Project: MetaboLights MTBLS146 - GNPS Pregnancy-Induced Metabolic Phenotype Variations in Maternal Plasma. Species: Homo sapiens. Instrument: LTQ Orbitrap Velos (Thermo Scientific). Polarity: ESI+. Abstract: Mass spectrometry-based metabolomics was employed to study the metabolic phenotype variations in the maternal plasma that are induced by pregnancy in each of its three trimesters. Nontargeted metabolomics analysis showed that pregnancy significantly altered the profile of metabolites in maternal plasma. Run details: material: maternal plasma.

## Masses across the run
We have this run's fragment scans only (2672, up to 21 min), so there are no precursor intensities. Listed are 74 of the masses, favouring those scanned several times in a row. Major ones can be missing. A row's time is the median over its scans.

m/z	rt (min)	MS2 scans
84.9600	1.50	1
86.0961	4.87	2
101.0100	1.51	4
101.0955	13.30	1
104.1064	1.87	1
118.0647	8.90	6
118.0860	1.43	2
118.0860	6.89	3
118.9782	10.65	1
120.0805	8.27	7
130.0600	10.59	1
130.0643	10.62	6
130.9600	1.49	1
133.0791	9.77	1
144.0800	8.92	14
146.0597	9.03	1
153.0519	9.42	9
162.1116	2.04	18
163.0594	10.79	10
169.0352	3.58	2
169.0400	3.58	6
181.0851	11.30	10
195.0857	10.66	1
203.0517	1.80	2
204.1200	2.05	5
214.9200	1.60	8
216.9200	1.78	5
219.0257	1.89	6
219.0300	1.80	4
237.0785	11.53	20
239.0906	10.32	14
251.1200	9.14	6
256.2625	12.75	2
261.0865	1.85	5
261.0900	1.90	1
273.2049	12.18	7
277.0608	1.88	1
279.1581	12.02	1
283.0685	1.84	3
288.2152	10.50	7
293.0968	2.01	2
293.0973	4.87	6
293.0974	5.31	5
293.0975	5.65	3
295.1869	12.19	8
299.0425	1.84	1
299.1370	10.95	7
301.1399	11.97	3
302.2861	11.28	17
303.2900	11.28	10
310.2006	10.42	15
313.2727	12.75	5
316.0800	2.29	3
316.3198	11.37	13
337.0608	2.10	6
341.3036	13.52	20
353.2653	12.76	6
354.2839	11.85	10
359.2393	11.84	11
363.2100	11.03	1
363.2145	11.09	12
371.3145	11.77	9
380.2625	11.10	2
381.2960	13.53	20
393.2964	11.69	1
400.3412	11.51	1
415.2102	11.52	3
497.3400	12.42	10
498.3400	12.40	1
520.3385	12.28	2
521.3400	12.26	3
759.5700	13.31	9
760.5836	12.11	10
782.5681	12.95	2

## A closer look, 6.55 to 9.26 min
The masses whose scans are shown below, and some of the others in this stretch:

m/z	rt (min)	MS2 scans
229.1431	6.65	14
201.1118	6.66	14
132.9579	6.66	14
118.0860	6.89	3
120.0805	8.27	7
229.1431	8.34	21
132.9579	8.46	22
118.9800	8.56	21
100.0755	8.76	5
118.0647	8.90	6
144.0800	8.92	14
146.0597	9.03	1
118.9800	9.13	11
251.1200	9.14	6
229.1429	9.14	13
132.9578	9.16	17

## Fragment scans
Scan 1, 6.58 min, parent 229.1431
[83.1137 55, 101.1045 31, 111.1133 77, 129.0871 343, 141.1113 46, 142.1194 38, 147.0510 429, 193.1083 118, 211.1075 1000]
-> Ion formula probably C12H21O4+. This scan alone may not settle the call. Much of the strong signal is not assigned to this ion.

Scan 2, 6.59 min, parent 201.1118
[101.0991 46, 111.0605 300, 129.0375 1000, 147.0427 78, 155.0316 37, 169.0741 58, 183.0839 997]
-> Ion formula probably C10H17O4+. This scan alone may not settle the call. Much of the strong signal is not assigned to this ion.

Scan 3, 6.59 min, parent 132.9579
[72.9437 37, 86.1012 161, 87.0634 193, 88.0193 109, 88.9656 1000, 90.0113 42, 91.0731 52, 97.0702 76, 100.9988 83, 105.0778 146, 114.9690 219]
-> Likely inorganic or metal-containing ion. This scan alone may not settle the call.

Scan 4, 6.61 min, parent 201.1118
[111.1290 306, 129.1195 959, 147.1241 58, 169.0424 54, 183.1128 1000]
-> Ion formula probably C10H17O4+. This scan alone may not settle the call. Much of the strong signal is not assigned to this ion.

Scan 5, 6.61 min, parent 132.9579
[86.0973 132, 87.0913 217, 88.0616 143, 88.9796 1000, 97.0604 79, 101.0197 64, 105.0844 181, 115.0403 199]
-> Likely inorganic or metal-containing ion. This scan alone may not settle the call.

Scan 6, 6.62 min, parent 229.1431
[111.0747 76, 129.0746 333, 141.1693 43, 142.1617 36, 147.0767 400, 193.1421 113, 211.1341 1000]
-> Ion formula probably C12H21O4+. This scan alone may not settle the call.
Peak assignments: 211.1341 C12H19O3+

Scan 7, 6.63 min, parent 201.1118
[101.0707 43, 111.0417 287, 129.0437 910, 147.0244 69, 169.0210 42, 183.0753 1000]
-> Ion formula probably C10H17O4+. This scan alone may not settle the call. Much of the strong signal is not assigned to this ion.

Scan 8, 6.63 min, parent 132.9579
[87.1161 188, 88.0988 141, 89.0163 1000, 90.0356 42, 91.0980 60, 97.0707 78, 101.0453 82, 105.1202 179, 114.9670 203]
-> Likely inorganic or metal-containing ion. This scan alone may not settle the call.

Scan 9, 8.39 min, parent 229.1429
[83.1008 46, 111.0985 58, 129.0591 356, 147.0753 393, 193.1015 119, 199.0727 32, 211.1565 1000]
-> Ion formula probably C12H21O4+. This scan alone may not settle the call. Much of the strong signal is not assigned to this ion.

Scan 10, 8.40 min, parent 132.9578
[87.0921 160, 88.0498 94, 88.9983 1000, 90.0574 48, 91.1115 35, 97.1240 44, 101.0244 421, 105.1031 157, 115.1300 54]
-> Likely inorganic or metal-containing ion. This scan alone may not settle the call.

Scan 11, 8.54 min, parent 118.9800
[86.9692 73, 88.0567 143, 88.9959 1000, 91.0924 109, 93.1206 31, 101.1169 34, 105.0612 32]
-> Likely inorganic or metal-containing ion. This scan alone may not settle the call.

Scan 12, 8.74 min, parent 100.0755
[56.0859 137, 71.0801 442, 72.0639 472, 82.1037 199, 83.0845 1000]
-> Ion formula probably C5H10NO+. Much of the strong signal is not assigned to this ion.

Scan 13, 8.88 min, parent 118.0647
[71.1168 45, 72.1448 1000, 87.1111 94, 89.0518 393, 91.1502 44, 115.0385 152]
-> Ion formula probably C8H8N+. This scan alone may not settle the call. Much of the strong signal is not assigned to this ion.

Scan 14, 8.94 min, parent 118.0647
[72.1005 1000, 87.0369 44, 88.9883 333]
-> Ion formula probably C8H8N+. This scan alone may not settle the call. Much of the strong signal is not assigned to this ion.

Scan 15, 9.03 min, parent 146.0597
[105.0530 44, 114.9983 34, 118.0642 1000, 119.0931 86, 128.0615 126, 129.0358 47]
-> Ion formula probably C9H8NO+.
Peak assignments: 118.0642 C8H8N+

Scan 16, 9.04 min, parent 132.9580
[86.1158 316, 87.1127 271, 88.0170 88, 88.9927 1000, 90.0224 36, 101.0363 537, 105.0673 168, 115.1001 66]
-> Likely inorganic or metal-containing ion. This scan alone may not settle the call.

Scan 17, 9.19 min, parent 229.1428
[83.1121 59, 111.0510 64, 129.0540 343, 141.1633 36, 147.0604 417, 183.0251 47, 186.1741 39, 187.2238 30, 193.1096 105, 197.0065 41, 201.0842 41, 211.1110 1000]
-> Composition C12H21O4+; not identified further. This scan alone may not settle the call. Much of the strong signal is not assigned to this ion.

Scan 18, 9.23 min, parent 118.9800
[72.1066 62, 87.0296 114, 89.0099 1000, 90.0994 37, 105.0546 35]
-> Likely inorganic or metal-containing ion. This scan alone may not settle the call.

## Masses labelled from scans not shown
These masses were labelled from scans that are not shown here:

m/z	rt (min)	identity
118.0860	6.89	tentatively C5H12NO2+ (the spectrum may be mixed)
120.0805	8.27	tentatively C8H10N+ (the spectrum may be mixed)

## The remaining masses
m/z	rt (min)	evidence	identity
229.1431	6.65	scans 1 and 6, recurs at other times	tentatively C12H21O4+ (the spectrum may be mixed) (perhaps background, or a peak's tail)
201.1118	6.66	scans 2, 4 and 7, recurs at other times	tentatively C10H17O4+ (the spectrum may be mixed) (perhaps background, or a peak's tail)
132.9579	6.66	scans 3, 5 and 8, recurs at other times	probably an inorganic or metal-containing ion (perhaps background, or a peak's tail)
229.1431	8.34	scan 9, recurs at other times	tentatively C12H21O4+ (the spectrum may be mixed) (perhaps background, or a peak's tail)
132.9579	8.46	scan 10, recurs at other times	probably an inorganic or metal-containing ion (perhaps background, or a peak's tail)
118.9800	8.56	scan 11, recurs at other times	probably an inorganic or metal-containing ion (perhaps background, or a peak's tail)
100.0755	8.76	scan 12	tentatively C5H10NO+ (the spectrum may be mixed)
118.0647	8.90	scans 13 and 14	tentatively C8H8N+ (the spectrum may be mixed)
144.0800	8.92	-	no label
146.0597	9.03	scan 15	tentatively C9H8NO+
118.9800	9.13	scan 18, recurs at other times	probably an inorganic or metal-containing ion (perhaps background, or a peak's tail)
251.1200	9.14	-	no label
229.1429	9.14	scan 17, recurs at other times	probably C12H21O4+ (the spectrum may be mixed) (perhaps background, or a peak's tail)
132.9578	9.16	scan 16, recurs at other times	probably an inorganic or metal-containing ion (perhaps background, or a peak's tail)